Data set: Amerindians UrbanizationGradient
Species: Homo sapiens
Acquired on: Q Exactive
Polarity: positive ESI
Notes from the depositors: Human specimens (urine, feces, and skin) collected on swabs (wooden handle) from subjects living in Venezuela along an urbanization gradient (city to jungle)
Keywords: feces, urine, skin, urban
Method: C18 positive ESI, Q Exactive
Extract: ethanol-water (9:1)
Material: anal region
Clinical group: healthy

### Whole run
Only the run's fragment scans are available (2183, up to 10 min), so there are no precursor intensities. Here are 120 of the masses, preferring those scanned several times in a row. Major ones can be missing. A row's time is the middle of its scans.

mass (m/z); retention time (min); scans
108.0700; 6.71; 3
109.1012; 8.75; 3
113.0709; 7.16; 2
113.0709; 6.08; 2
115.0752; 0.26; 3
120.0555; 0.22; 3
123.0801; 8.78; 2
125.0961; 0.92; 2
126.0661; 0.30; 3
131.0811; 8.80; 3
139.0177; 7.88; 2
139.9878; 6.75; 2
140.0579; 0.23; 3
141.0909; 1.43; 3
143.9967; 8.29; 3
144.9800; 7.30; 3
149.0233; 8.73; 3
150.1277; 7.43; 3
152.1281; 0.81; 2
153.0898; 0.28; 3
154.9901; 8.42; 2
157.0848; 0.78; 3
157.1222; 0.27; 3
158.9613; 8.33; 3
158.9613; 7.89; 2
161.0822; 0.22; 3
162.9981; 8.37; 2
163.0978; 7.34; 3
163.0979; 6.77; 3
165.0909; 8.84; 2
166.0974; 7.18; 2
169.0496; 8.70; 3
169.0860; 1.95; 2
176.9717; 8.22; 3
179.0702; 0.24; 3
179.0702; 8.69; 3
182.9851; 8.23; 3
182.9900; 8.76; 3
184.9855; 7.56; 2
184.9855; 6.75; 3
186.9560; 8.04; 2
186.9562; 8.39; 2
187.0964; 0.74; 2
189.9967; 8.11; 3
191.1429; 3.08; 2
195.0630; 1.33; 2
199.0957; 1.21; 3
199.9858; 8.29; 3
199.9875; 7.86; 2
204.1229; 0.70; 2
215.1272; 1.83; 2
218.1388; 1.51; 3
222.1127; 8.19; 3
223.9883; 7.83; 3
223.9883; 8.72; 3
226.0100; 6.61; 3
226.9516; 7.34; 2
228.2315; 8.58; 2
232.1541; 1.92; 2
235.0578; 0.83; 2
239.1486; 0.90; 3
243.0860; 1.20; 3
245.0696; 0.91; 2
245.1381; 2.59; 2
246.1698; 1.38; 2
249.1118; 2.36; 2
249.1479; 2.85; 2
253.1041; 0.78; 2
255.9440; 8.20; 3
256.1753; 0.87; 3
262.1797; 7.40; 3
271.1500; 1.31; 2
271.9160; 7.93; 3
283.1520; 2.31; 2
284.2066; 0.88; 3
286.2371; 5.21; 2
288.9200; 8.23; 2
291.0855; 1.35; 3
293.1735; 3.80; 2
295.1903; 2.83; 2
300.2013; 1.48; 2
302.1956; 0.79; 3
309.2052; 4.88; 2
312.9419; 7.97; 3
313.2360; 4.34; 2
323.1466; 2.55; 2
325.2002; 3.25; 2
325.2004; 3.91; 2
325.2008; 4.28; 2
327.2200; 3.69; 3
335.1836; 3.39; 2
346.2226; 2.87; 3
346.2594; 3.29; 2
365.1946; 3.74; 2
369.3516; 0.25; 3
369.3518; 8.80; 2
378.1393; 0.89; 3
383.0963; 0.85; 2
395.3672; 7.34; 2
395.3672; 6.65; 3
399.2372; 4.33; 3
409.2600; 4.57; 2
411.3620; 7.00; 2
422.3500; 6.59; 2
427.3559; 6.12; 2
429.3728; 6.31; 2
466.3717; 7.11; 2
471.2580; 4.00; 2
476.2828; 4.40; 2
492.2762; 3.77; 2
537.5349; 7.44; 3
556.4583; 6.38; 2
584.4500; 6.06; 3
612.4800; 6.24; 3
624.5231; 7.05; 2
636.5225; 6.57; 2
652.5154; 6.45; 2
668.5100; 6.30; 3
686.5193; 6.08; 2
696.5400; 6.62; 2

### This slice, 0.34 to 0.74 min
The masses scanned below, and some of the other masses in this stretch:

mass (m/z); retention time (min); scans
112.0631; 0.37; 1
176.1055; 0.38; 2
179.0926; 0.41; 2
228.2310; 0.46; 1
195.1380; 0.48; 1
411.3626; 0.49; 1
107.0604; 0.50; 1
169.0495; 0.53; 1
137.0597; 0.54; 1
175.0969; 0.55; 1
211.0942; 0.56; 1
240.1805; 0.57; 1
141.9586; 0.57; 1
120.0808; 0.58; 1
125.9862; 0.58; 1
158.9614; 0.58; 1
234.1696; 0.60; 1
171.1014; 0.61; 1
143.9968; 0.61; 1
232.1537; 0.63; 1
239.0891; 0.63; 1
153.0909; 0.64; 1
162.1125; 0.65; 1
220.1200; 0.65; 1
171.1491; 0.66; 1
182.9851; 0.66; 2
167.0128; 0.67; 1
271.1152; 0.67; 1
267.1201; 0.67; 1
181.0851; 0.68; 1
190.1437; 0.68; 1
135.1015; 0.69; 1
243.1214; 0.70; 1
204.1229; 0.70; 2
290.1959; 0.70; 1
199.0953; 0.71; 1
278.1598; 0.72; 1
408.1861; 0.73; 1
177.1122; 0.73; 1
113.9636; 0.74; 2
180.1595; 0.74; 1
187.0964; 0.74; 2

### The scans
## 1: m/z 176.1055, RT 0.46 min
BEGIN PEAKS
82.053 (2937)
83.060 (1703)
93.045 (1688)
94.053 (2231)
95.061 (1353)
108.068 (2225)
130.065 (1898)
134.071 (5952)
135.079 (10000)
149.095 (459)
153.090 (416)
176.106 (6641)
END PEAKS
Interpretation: Small ions: 134.071 C7H8N3+, 130.065 C9H8N+. Commonly read as 130.065 (indole methylene), though other structures fit. Formula: undetermined. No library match.

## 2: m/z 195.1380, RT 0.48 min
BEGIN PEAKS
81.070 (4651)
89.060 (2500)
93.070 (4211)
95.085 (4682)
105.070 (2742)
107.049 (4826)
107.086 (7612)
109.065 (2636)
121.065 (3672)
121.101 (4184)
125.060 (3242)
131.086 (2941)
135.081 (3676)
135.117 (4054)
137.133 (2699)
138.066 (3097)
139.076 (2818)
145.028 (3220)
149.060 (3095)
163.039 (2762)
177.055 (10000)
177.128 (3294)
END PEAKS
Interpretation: Ion C12H19O2+, likely [M+H]+ of C12H18O2; structure open. Estimated probability 0.91.
Chance of each structure for C12H18O2 [M+H]+:
Sedanolide, CCCCC1OC(=O)C2=CCCCC21: 0.17
C=C(C)C1CC=C(C)C(OC(C)=O)C1: 0.09
something else: 0.74
Peaks:
81.070: C6H9+
93.070: C7H9+
95.085: C7H11+
105.070: C8H9+ (C4H10O2 lost)
107.049: C7H7O+ (C5H12O lost)
107.086: C8H11+ (C4H8O2 lost)
109.065: C7H9O+ (C5H10O lost)
121.065: C8H9O+ (C4H10O lost)
125.060: C7H9O2+ (C5H10 lost)
131.086: C10H11+
135.081: C9H11O+ (C3H8O lost)
135.117: C10H15+ (C2H4O2 lost)
137.133: C10H17+ (C2H2O2 lost)
139.076: C8H11O2+ (C4H8 lost)
177.128: C12H17O+ (H2O lost)

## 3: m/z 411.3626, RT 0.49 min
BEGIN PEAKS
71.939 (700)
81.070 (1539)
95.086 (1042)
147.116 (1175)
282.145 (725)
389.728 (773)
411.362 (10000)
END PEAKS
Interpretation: Tentative composition C29H47O+. Estimated probability 0.74. Likely class: Steroids and steroid derivatives.
Chance of each structure for C29H46O [M+H]+:
CC(CC1=CCCCCC1)C1CCC2C3CC=C4CC(O)CCC4(C)C3CCC12C: 0.20
CC12CCC(O)CC1=CCC1C2CCC2(C)C(CCCC34CCC(CC3)C4)CCC12: 0.08
CC(C)C(C)C=CC(C)C1CCC2C1(C)CCC1C3(C)CCC(=O)CC3CC3CC312: 0.07
Stigmasta-3,5-dien-7-one, CCC(CCC(C)C1CCC2C3C(=O)C=C4C=CCCC4(C)C3CCC12C)C(C)C: 0.06
CC(C)=C1C(C)C1CC(C)C1CCC2C3CC=C4CC(O)CCC4(C)C3CCC12C: 0.05
something else: 0.54
Peaks:
81.070: C6H9+
95.086: C7H11+
147.116: C11H15+
411.362: C29H47O+ precursor

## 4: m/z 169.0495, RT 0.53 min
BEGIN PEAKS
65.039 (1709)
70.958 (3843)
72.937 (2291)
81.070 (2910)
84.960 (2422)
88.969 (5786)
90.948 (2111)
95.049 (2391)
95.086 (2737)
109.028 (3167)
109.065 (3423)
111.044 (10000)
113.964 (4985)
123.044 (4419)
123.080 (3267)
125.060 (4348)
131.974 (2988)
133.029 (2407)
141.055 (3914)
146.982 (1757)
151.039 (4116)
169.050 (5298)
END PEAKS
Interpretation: Precursor loses H2O to 151.039, CO to 141.055, CO2 to 125.060, CH2O2 to 123.044. Small ions: 81.070 C6H9+, 65.039 C5H5+. Formula: undetermined. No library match.

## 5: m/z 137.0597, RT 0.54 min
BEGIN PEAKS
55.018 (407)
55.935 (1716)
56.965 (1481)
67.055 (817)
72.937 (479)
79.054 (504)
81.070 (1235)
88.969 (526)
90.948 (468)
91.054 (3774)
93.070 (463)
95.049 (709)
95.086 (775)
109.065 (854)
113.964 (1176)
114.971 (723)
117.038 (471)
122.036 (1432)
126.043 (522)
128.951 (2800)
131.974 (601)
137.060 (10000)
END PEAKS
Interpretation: Tentative composition C8H9O2+. Possibly formed in the source.

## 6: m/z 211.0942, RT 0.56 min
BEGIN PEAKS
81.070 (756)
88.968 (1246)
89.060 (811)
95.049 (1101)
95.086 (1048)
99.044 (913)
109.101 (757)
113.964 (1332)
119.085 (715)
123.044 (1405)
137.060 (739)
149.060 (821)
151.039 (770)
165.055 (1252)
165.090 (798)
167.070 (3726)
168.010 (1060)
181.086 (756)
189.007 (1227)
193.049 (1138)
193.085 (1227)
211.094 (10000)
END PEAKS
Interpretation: Tentative composition C9H16NaO4+. Another ion of the same compound would help confirm this.

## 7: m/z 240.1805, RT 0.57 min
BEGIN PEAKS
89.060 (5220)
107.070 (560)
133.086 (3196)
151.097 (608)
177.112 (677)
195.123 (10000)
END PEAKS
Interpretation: [M+NH4]+ of C10H22O5, probably 3,6,9,12-Tetraoxatetradecan-1-ol, CCOCCOCCOCCOCCO. Estimated probability 0.72. Likely class: Organooxygen compounds.
Chance of each structure for C10H22O5 [M+NH4]+:
3,6,9,12-Tetraoxatetradecan-1-ol, CCOCCOCCOCCOCCO: 0.72
something else: 0.28
Peaks:
89.060: C4H9O2+
107.070: C4H11O3+
151.097: C6H15O4+ (C4H11NO lost)
177.112: C8H17O4+
195.123: C8H19O5+ (C2H7N lost)

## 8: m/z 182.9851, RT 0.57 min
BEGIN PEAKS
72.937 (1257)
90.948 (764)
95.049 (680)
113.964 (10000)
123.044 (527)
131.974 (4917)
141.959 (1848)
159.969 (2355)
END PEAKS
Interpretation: Likely inorganic or metal-containing ion. Estimated probability 0.80.

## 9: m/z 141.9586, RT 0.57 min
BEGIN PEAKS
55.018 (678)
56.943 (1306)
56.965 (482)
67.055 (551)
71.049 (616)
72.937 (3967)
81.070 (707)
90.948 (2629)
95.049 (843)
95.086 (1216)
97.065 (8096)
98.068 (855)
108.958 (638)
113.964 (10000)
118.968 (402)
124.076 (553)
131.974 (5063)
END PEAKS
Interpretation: Likely iron adduct ion: FeC3H4NO2+. Estimated probability 0.97.

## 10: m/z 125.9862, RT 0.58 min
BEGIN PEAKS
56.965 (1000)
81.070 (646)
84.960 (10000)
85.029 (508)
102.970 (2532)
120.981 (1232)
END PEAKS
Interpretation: Likely calcium adduct ion: CaC3H4NO2+. Estimated probability 0.65.

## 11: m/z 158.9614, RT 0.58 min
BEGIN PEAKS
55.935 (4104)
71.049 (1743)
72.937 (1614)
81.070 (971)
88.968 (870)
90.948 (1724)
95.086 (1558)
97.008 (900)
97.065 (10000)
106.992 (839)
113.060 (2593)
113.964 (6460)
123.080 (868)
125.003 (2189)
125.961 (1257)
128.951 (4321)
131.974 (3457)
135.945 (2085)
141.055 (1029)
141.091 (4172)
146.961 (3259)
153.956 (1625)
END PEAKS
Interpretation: Likely salt cluster ion. Estimated probability 0.97.

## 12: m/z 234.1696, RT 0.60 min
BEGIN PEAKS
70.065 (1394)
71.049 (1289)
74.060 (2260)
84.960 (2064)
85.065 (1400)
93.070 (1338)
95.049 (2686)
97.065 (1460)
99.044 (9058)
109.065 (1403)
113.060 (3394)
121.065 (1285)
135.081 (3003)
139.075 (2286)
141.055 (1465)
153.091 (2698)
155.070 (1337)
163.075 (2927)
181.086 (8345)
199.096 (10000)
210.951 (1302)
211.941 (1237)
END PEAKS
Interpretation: Tentative composition C11H24NO4+. This scan alone may not settle the call. Estimated probability 0.77.
Peaks:
71.049: C4H7O+
85.065: C5H9O+
93.070: C7H9+
95.049: C6H7O+
97.065: C6H9O+
99.044: C5H7O2+
109.065: C7H9O+
113.060: C6H9O2+
121.065: C8H9O+
135.081: C9H11O+
139.075: C8H11O2+
153.091: C9H13O2+

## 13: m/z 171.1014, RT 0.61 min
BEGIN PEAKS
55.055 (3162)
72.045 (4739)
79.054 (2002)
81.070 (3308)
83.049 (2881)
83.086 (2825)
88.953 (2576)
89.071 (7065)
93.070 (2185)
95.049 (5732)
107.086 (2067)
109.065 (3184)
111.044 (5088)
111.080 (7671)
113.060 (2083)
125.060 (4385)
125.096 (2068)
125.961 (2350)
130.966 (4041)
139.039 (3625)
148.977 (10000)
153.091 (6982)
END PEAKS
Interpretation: Ion C9H15O3+, likely [M+H]+ of C9H14O3; structure open. Estimated probability 0.98.
Peaks:
55.055: C4H7+
79.054: C6H7+ (C3H8O3 lost)
81.070: C6H9+ (C3H6O3 lost)
83.049: C5H7O+ (C4H8O2 lost)
83.086: C6H11+ (C3H4O3 lost)
93.070: C7H9+ (C2H6O3 lost)
95.049: C6H7O+ (C3H8O2 lost)
107.086: C8H11+ (CH2O2 + H2O lost)
109.065: C7H9O+ (C2H6O2 lost)
111.044: C6H7O2+ (C3H8O lost)
111.080: C7H11O+ (C2H4O2 lost)
113.060: C6H9O2+ (C3H6O lost)
125.060: C7H9O2+ (C2H6O lost)
153.091: C9H13O2+ (H2O lost)

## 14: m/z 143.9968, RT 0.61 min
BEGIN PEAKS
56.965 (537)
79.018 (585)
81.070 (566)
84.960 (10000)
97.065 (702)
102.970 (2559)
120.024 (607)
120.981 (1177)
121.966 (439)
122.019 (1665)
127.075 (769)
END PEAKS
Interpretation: Likely inorganic or metal-containing ion. Estimated probability 0.80.

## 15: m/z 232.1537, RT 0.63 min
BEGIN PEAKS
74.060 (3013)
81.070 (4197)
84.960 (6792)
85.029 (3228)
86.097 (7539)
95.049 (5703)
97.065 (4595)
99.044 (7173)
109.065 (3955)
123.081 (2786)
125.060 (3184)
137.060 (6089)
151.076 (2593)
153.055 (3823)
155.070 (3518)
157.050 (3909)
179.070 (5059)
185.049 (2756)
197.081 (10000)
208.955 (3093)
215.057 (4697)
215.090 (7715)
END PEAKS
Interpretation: Tentative composition C11H22NO4+. Estimated probability 0.89.
Peaks:
74.060: C3H8NO+
81.070: C6H9+
85.029: C4H5O2+
86.097: C5H12N+
95.049: C6H7O+
97.065: C6H9O+
99.044: C5H7O2+
109.065: C7H9O+
125.060: C7H9O2+
137.060: C8H9O2+
151.076: C9H11O2+
155.070: C8H11O3+

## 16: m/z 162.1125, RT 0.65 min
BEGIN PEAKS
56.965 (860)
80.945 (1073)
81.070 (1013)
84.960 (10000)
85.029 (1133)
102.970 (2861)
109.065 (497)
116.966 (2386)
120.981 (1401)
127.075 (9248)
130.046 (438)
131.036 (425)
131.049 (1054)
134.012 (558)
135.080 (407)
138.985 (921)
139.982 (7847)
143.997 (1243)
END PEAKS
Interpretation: Ion C7H16NO3+, likely [M+NH4]+ of C7H12O3; structure open. Some main peaks are unassigned, so the spectrum may be mixed.

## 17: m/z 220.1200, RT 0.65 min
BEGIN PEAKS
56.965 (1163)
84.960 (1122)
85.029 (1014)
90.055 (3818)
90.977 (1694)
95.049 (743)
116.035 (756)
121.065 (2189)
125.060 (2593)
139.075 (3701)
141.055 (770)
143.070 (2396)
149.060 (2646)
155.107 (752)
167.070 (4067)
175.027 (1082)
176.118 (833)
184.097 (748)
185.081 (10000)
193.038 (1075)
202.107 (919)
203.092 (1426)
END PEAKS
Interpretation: Small ions: 155.107 C9H15O2+, 143.070 C7H11O3+, 116.035 C4H6NO3+, 90.055 C3H8NO2+, 85.029 C4H5O2+. Formula: undetermined. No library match.

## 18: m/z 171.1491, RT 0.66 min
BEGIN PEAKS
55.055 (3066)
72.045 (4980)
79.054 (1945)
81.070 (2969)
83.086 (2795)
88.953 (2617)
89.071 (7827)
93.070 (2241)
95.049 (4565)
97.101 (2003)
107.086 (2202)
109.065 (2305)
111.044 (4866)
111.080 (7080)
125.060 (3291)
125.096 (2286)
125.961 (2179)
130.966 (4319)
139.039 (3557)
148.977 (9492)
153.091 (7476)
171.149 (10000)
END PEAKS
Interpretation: The ion is C9H19N2O+. This scan alone may not settle the call.

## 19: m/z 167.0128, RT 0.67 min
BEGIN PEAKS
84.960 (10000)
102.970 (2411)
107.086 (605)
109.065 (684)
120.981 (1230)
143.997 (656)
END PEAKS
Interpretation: Likely inorganic or metal-containing ion. Estimated probability 0.80.

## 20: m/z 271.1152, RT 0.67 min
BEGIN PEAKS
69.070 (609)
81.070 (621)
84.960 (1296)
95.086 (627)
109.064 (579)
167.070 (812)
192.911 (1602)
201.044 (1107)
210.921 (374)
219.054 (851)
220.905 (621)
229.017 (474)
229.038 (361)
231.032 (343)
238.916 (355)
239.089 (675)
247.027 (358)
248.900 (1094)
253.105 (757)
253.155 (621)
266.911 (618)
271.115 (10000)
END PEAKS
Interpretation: The ion is C11H20NaO6+. This scan alone may not settle the call.

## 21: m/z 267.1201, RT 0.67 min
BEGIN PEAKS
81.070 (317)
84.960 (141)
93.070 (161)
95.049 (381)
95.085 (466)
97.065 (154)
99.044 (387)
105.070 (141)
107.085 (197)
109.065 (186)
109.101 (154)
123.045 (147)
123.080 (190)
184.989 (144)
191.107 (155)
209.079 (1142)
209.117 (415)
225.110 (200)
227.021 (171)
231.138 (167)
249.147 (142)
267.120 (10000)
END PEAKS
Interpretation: Tentative composition C12H20NaO5+. Estimated probability 0.59.
Peaks:
81.070: C6H9+
93.070: C7H9+
95.049: C6H7O+
95.085: C7H11+
97.065: C6H9O+
99.044: C5H7O2+
105.070: C8H9+
107.085: C8H11+
109.065: C7H9O+
109.101: C8H13+
123.045: C7H7O2+
191.107: C12H15O2+
209.079: C9H14NaO4+ (C3H6O lost)
209.117: C12H17O3+
225.110: C10H18NaO4+ (C2H2O lost)
267.120: C12H20NaO5+ precursor

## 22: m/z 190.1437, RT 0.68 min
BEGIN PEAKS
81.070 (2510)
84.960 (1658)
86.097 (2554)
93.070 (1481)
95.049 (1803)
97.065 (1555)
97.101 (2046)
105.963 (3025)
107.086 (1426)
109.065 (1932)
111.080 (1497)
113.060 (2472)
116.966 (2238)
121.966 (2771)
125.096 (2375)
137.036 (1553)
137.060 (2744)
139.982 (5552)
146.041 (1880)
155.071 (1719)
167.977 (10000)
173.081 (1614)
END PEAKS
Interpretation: The ion is C9H20NO3+. This scan alone may not settle the call. Some main peaks are unassigned, so the spectrum may be mixed.

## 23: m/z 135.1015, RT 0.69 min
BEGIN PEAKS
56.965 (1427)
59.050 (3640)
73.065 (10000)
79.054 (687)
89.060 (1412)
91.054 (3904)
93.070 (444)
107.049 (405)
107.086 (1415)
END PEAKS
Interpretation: Ion C6H15O3+, likely [M+H]+ of C6H14O3; structure open. This scan alone may not settle the call. Estimated probability 0.92.
Chance of each structure for C6H14O3 [M+H]+:
2-(2-Ethoxyethoxy)ethanol, CCOCCOCCO: 0.41
something else: 0.59
Peaks:
59.050: C3H7O+ (C3H8O2 lost)
73.065: C4H9O+ (C2H6O2 lost)
89.060: C4H9O2+ (C2H6O lost)

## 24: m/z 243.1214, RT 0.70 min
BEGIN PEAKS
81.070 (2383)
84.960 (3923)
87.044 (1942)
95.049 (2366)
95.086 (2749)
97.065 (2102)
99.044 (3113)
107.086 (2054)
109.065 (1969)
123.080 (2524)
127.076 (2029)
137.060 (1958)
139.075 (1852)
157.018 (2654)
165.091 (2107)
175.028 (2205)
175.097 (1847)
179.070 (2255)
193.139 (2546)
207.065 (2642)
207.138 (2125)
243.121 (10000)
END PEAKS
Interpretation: Small ions: 127.076 C7H11O2+, 109.065 C7H9O+, 107.086 C8H11+, 99.044 C5H7O2+, 95.086 C7H11+, 87.044 C4H7O2+, 81.070 C6H9+. Formula: undetermined. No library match.

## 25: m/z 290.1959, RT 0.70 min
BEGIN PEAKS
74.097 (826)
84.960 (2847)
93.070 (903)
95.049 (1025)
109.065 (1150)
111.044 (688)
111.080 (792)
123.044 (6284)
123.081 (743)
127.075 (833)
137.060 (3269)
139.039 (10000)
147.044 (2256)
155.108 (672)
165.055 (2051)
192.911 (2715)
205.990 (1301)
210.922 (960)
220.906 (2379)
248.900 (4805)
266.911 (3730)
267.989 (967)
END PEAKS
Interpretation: Tentative composition C14H28NO5+. This scan alone may not settle the call. Estimated probability 0.78.
Peaks:
74.097: C4H12N+
93.070: C7H9+
95.049: C6H7O+
109.065: C7H9O+
111.044: C6H7O2+
111.080: C7H11O+
123.044: C7H7O2+
127.075: C7H11O2+
137.060: C8H9O2+
139.039: C7H7O3+
147.044: C9H7O2+

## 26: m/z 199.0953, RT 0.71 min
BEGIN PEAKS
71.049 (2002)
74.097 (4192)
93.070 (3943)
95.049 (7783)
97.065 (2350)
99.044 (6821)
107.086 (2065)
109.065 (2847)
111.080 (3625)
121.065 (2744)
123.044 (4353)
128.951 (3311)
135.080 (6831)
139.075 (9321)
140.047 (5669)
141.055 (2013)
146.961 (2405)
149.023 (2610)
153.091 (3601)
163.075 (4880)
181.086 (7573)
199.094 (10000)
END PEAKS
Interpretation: Precursor loses H2O to 181.086, 2 H2O to 163.075, C2H4O2 to 139.075, CH2O2 + H2O to 135.080. Small ions: 107.086 C8H11+, 93.070 C7H9+, 71.049 C4H7O+. Formula: undetermined. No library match.

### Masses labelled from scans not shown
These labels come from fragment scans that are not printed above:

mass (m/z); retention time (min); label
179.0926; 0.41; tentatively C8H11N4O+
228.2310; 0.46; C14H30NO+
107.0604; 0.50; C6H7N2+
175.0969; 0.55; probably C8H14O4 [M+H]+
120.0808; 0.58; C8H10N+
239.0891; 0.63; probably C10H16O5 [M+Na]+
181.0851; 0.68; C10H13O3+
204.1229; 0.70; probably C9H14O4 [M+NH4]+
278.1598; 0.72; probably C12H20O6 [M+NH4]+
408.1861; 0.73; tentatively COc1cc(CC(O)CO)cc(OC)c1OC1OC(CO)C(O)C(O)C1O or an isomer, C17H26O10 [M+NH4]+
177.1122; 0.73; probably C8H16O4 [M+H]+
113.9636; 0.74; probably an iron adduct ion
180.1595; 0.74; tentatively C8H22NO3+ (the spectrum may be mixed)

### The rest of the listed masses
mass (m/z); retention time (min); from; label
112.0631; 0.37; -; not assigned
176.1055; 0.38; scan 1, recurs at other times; not assigned (perhaps background, or a peak's tail)
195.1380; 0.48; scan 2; probably C12H18O2 [M+H]+
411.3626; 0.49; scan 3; tentatively C29H47O+
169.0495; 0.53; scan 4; not assigned
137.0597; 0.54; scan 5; tentatively C8H9O2+
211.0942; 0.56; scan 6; tentatively C9H16NaO4+
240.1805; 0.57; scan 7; likely 3,6,9,12-Tetraoxatetradecan-1-ol, C10H22O5 [M+NH4]+, usually a lab contaminant
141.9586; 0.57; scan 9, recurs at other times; probably an iron adduct ion (perhaps background, or a peak's tail)
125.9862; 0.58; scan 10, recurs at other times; probably a calcium adduct ion (perhaps background, or a peak's tail)
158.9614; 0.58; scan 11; probably a salt cluster ion
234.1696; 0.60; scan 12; tentatively C11H24NO4+
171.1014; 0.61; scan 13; probably C9H14O3 [M+H]+
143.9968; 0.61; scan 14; probably an inorganic or metal-containing ion
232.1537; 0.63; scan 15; tentatively C11H22NO4+
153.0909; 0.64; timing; probably [M+H-H2O]+ of the molecule that gives 171.1014 (C9H14O3)
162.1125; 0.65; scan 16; probably C7H12O3 [M+NH4]+ (the spectrum may be mixed)
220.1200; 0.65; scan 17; not assigned
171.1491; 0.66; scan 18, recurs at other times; probably C9H19N2O+ (perhaps background, or a peak's tail)
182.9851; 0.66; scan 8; probably an inorganic or metal-containing ion
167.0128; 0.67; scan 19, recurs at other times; probably an inorganic or metal-containing ion (perhaps background, or a peak's tail)
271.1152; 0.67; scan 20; probably C11H20NaO6+
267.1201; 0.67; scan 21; tentatively C12H20NaO5+
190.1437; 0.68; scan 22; probably C9H20NO3+ (the spectrum may be mixed)
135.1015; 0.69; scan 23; probably C6H14O3 [M+H]+
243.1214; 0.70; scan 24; not assigned
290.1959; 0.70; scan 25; tentatively C14H28NO5+
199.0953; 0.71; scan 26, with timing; probably [M+Na]+ of the molecule that gives 177.1122 (C8H16O4)
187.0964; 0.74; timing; probably [M+H]+ of the molecule that gives 204.1229 (C9H14O4)

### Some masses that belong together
- At 0.61 min, 2 masses probably come from one molecule, C9H14O3: 171.1014 [M+H]+ and 153.0909 [M+H-H2O]+.
- At 0.70 min, 2 masses probably come from one molecule, C9H14O4: 204.1229 [M+NH4]+ and 187.0964 [M+H]+.
- At 0.73 min, 2 masses probably come from one molecule, C8H16O4: 177.1122 [M+H]+ and 199.0953 [M+Na]+.